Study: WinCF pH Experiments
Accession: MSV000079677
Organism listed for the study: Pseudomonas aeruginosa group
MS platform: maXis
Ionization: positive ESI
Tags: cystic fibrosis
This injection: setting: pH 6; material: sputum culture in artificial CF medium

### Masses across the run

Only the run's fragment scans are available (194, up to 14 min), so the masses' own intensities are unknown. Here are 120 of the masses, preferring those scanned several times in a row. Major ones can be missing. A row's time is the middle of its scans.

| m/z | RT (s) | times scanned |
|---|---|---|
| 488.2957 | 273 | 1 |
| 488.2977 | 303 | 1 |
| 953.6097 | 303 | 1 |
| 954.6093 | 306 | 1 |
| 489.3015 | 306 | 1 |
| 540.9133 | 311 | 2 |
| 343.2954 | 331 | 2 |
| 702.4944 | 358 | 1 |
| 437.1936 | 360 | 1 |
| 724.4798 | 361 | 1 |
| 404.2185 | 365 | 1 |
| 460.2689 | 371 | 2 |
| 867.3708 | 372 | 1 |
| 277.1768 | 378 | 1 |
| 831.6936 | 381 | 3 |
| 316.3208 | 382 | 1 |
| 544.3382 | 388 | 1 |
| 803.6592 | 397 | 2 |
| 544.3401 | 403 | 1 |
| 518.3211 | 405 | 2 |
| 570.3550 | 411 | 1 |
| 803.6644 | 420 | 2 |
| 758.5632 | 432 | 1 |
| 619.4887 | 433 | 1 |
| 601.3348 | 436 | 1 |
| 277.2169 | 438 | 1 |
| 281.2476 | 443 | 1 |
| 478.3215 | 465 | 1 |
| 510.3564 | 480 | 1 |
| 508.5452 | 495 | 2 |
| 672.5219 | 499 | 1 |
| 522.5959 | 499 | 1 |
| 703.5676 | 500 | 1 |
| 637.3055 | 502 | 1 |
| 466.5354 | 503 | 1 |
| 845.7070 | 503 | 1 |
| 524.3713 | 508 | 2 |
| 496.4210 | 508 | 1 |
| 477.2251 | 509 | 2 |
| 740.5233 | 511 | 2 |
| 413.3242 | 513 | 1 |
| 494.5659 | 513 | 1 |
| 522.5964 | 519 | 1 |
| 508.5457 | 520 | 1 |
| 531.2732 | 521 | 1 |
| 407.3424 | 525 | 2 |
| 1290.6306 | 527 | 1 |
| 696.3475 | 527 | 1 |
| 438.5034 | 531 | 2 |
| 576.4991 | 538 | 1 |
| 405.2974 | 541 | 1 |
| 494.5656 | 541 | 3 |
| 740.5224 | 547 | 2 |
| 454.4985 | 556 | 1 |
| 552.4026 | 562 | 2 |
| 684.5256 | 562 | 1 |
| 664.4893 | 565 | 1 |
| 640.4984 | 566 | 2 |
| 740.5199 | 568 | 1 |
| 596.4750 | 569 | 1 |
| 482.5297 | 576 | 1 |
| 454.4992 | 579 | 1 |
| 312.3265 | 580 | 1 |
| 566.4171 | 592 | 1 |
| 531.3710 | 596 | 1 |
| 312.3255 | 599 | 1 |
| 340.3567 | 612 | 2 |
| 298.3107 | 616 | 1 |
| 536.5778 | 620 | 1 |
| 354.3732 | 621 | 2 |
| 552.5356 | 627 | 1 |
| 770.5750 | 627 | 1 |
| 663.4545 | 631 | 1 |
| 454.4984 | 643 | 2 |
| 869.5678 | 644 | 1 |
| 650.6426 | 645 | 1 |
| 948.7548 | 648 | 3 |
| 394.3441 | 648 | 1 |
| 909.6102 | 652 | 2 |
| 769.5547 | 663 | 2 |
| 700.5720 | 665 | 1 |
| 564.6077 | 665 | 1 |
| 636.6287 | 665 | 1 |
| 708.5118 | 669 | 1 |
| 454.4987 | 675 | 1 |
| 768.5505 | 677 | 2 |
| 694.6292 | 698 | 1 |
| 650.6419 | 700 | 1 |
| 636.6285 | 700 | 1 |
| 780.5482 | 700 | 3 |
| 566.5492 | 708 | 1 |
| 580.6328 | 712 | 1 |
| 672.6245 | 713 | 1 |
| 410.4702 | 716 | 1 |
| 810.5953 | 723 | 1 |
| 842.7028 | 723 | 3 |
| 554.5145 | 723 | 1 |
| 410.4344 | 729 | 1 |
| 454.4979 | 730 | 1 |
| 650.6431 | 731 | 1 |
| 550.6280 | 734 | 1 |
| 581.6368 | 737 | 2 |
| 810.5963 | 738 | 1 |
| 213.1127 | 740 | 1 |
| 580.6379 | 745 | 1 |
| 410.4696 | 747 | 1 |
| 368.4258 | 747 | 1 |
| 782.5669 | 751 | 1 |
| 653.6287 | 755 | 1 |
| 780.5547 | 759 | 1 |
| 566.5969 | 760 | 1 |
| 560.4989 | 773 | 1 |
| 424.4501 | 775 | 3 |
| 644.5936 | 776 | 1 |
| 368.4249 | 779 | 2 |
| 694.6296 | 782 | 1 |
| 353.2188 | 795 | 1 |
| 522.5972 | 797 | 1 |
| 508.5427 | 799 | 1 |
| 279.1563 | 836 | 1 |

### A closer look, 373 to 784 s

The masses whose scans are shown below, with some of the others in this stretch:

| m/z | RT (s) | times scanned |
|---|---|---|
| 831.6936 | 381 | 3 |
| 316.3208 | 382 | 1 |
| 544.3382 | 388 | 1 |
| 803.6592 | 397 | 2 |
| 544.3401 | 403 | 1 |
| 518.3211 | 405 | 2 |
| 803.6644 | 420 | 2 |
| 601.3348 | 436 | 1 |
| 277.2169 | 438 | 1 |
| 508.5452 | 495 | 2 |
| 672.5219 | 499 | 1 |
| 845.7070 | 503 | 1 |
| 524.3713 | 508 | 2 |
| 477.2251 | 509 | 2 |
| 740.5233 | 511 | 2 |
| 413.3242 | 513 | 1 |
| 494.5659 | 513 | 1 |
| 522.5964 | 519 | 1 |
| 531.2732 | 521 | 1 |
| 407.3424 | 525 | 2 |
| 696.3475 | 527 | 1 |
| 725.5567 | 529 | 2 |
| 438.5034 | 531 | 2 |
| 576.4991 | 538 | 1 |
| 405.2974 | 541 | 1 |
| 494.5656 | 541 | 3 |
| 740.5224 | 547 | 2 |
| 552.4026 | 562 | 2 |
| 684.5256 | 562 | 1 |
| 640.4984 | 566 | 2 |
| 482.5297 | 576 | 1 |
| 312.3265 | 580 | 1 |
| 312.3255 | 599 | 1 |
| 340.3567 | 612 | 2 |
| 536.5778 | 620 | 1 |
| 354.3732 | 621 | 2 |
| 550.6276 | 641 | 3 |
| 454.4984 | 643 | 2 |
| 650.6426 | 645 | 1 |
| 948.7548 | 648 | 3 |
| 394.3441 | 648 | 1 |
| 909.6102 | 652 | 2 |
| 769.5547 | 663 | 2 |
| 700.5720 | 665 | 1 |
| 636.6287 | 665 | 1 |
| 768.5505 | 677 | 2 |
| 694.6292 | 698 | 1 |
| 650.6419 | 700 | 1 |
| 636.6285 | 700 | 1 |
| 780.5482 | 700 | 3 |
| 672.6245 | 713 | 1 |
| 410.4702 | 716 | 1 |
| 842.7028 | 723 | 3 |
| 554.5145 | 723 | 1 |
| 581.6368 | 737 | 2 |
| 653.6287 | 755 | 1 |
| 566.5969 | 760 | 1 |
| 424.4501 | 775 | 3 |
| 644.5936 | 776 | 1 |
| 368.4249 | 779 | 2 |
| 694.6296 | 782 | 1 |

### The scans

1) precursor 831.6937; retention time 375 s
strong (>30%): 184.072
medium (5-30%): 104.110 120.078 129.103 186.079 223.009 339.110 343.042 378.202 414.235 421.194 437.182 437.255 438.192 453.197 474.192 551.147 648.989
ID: Tentative composition C47H96N2O7P+. This scan alone may not settle the call.

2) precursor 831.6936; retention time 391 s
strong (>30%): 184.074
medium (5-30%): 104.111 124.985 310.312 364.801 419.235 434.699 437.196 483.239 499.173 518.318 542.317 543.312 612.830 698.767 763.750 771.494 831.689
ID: Likely the lipid SM 42:1;O3 (C47H95N2O7P, [M+H]+).
Peak formulas, by exact mass: 831.689 = C47H96N2O7P+ (precursor); 310.312 = C20H40NO+

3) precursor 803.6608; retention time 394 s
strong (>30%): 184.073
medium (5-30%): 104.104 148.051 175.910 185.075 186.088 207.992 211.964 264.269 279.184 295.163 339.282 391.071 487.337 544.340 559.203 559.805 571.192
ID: Tentative composition C45H92N2O7P+. This scan alone may not settle the call.

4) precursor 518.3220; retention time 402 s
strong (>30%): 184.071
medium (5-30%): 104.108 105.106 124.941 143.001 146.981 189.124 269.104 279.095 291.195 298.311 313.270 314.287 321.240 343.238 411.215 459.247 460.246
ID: Tentative composition C24H50NNaO7P+.
Peak formulas, by exact mass: 460.246 = C20H40NNaO7P+ (loss of C4H10); 459.247 = C21H41NaO7P+ (loss of C3H9N); 321.240 = C18H34NaO3+; 298.311 = C19H40NO+; 279.095 = C9H21NaO6P+; 146.981 = C2H5NaO4P+; 104.108 = C5H14NO+

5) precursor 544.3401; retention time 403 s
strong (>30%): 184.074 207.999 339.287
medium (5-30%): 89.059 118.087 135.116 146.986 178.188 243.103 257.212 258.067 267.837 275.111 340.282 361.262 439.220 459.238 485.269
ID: Tentative composition C28H51NO7P+.
Peak formulas, by exact mass: 485.269 = C25H42O7P+ (loss of C3H9N); 459.238 = C22H38NO7P+•; 361.262 = C22H35NO3+•; 340.282 = C20H38NO3+; 339.287 = C21H39O3+; 257.212 = C15H29O3+; 207.999 = C5H7NO6P+; 135.116 = C10H15+; 118.087 = C5H12NO2+

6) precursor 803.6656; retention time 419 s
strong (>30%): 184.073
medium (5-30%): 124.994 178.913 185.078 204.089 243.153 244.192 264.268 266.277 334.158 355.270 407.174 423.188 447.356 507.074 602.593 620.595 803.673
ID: Tentative composition C45H92N2O7P+.
Peak formulas, by exact mass: 620.595 = C40H78NO3+; 355.270 = C16H40N2O4P+; 264.268 = C18H34N+; 244.192 = C13H26NO3+

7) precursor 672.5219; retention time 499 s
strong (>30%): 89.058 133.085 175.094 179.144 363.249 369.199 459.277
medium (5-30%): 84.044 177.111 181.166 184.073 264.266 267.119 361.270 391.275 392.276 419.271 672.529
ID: Fragments with one fitting formula: 84.044 C4H6NO+. Commonly read as 84.044 (glutamate or glutamine fragment), though other structures fit.

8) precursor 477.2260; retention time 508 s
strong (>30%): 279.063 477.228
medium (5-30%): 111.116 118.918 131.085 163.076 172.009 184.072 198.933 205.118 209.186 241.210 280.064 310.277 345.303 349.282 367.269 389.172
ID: Ion C27H34NaO6+, likely [M+Na]+ of C27H34O6; structure open.
Peak formulas, by exact mass: 477.228 = C27H34NaO6+ (precursor); 279.063 = C15H12NaO4+; 209.186 = C12H26NaO+; 163.076 = C10H11O2+; 131.085 = C10H11+; 111.116 = C8H15+
Candidates for C27H34O6 [M+Na]+, with the chance of each: CC(C)C(=O)OCC(C)(C)C(OC(=O)c1ccccc1C(=O)OCc1ccccc1)C(C)C 0.38; CC(COC(=O)C(C)C)CC(C)(C)COC(=O)c1ccccc1C(=O)OCc1ccccc1 0.07; CCC(OC(=O)C(C)C)C(C)C(C)(C)OC(=O)c1ccccc1C(=O)OCc1ccccc1 0.06; CCC(OC(=O)c1ccccc1C(=O)OCc1ccccc1)C(C)C(C)(C)OC(=O)C(C)C 0.03; none of these 0.46

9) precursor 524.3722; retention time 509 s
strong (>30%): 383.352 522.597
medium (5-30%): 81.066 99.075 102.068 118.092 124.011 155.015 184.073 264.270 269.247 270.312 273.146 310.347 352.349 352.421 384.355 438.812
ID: Tentative composition C26H55NO7P+.

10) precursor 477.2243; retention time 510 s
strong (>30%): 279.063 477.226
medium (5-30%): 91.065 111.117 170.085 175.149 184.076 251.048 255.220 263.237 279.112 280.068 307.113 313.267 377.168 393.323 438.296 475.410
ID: Tentative composition C27H34NaO6+. This scan alone may not settle the call.

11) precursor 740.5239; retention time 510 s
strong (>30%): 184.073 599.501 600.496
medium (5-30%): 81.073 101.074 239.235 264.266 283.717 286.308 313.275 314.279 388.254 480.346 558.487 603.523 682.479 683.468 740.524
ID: Tentative composition C41H75NO8P+. Class: Glycerophospholipids.
Peak formulas, by exact mass: 740.524 = C41H75NO8P+ (precursor); 682.479 = C38H69NO7P+ (loss of C3H6O); 600.496 = C38H66NO4+; 599.501 = C39H67O4+; 558.487 = C36H64NO3+; 480.346 = C24H51NO6P+; 313.275 = C19H37O3+; 286.308 = C18H40NO+; 239.235 = C16H31O+

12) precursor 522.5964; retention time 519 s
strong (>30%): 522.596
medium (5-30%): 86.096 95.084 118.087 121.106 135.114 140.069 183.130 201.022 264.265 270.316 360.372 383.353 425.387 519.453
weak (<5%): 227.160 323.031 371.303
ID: Fragments with one fitting formula: 118.087 C5H12NO2+, 86.096 C5H12N+.

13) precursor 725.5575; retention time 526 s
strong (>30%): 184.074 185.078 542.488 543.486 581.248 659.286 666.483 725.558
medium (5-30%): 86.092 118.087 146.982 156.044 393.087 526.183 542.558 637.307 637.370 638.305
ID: Tentative composition C41H78N2O6P+. This scan alone may not settle the call.

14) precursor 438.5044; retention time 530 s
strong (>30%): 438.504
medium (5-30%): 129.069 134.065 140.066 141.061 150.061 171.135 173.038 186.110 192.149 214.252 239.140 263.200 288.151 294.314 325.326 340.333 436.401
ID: Tentative composition C30H64N+. Some main peaks are unassigned, so the spectrum may be mixed.

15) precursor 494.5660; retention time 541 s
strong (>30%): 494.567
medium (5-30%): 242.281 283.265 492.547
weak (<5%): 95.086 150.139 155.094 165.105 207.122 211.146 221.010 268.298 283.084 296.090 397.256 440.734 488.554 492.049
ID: Tentative composition C34H72N+.

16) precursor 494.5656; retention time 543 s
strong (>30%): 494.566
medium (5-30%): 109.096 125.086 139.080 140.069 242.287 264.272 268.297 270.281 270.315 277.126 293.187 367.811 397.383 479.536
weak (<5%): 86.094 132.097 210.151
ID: Tentative composition C34H72N+.

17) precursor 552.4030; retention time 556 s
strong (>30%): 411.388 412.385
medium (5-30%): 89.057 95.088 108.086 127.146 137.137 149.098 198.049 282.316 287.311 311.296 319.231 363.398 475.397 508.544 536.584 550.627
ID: Tentative composition C28H59NO7P+.

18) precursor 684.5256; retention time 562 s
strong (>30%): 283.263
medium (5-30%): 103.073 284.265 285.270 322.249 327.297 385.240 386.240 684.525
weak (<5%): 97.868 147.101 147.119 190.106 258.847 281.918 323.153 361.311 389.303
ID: Tentative composition C35H74NO11+.
Peak formulas, by exact mass: 684.525 = C35H74NO11+ (precursor); 386.240 = C16H36NO9+; 361.311 = C24H41O2+; 283.263 = C18H35O2+; 190.106 = C8H16NO4+

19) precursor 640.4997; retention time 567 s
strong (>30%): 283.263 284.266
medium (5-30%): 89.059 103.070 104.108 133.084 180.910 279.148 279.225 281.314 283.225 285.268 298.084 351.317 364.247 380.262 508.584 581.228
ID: Fragments with one fitting formula: 89.059 C4H9O2+.

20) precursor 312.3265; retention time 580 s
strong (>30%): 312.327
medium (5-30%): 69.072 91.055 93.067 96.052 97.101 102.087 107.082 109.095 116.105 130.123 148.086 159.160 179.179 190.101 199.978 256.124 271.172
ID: Fragments with one fitting formula: 130.123 C7H16NO+, 97.101 C7H13+, 91.055 C7H7+. Commonly read as 91.055 (benzyl or tropylium), though other structures fit.

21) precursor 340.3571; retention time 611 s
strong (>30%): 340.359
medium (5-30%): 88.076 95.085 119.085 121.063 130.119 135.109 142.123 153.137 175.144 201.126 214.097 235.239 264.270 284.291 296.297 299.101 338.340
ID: Tentative composition C22H46NO+. This spectrum alone may not be enough to confirm it. Some main peaks are unassigned, so the spectrum may be mixed.

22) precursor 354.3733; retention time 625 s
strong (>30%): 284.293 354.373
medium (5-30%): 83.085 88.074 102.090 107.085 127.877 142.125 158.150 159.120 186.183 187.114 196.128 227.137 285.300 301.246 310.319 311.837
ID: Ion C23H48NO+, likely [M+H]+ of C23H47NO; structure open.
Peak formulas, by exact mass: 354.373 = C23H48NO+ (precursor); 284.293 = C18H38NO+ (loss of C5H10); 107.085 = C8H11+; 102.090 = C5H12NO+; 83.085 = C6H11+
Candidates for C23H47NO [M+H]+, with the chance of each: amylamine-C18:0, CCCCCCCCCCCCCCCCCC(=O)NCCCCC 0.06; N-(3-methylbutyl)octadecanamide, CCCCCCCCCCCCCCCCCC(=O)NCCC(C)C 0.05; N-undecyldodecanamide, CCCCCCCCCCCNC(=O)CCCCCCCCCCC 0.04; none of these 0.85

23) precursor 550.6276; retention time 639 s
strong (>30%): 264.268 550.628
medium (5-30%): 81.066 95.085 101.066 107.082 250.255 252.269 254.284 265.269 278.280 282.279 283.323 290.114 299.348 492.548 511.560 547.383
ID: Tentative composition C38H80N+.

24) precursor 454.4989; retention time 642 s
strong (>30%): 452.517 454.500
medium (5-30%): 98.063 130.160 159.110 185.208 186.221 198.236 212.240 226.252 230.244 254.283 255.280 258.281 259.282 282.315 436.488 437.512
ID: The ion is C30H64NO+. This scan alone may not settle the call.

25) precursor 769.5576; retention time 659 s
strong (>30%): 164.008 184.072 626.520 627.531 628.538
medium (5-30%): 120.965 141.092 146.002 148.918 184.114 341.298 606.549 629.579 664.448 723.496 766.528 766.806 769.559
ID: Losses from the precursor: C2H8NO4P to 628.538. Fragments with one fitting formula: 141.092 C8H13O2+.

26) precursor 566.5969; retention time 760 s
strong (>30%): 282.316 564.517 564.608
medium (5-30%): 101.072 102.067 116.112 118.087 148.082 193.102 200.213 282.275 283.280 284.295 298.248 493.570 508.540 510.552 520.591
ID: Losses from the precursor: CH2O2 to 520.591. Fragments with one fitting formula: 118.087 C5H12NO2+, 101.072 C4H9N2O+.

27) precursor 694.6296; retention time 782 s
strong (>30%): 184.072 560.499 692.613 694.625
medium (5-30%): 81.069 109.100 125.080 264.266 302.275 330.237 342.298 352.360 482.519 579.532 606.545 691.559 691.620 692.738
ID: Fragments with one fitting formula: 81.069 C6H9+.

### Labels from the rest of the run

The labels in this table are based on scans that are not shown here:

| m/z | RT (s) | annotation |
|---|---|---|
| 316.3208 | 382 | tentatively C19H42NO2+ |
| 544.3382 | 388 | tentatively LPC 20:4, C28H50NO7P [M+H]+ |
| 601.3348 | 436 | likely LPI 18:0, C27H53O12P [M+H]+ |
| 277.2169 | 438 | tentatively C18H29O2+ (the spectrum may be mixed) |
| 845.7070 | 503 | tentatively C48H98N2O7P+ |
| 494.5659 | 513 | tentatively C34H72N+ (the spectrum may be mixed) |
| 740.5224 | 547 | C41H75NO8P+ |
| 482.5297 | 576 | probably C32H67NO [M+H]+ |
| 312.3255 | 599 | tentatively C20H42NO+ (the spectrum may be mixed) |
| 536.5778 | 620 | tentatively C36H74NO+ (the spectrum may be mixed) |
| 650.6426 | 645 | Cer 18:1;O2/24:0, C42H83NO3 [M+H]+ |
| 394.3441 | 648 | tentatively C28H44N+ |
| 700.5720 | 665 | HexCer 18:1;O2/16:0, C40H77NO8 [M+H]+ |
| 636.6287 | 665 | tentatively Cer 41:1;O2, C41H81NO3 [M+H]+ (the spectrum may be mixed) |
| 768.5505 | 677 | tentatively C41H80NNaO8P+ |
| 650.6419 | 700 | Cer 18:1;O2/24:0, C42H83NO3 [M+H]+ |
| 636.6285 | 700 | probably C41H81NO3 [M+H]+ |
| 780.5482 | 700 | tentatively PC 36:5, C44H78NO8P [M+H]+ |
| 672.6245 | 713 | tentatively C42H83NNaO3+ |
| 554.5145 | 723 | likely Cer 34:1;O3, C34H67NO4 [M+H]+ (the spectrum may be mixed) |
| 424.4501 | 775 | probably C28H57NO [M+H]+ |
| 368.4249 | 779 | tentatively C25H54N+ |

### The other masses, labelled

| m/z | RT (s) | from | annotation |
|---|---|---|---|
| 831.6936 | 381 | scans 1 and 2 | likely SM 42:1;O3, C47H95N2O7P [M+H]+ |
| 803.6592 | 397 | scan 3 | tentatively C45H92N2O7P+ |
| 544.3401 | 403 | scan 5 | tentatively C28H51NO7P+ |
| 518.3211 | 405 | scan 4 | tentatively C24H50NNaO7P+ |
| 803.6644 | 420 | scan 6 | tentatively C45H92N2O7P+ |
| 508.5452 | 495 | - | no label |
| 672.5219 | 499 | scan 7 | no label |
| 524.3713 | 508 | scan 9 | tentatively C26H55NO7P+ |
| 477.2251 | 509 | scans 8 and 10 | probably C27H34O6 [M+Na]+ |
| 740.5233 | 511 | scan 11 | tentatively C41H75NO8P+ |
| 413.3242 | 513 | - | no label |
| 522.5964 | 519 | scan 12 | no label |
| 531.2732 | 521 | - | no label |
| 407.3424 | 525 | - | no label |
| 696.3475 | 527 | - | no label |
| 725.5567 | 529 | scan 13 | tentatively C41H78N2O6P+ |
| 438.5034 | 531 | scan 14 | tentatively C30H64N+ (the spectrum may be mixed) |
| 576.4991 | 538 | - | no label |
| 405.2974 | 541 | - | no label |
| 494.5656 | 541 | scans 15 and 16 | tentatively C34H72N+ |
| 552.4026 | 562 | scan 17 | tentatively C28H59NO7P+ |
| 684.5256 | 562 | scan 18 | tentatively C35H74NO11+ |
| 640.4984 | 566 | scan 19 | no label |
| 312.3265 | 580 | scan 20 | no label |
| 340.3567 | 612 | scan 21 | tentatively C22H46NO+ (the spectrum may be mixed) |
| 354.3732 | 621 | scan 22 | probably C23H47NO [M+H]+ |
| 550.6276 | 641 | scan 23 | tentatively C38H80N+ |
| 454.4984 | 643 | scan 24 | probably C30H64NO+ |
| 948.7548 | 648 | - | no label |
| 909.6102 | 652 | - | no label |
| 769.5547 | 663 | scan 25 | no label |
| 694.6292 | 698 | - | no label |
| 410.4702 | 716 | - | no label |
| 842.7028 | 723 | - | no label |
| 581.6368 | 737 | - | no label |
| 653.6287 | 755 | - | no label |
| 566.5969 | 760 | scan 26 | no label |
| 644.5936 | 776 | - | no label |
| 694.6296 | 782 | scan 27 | no label |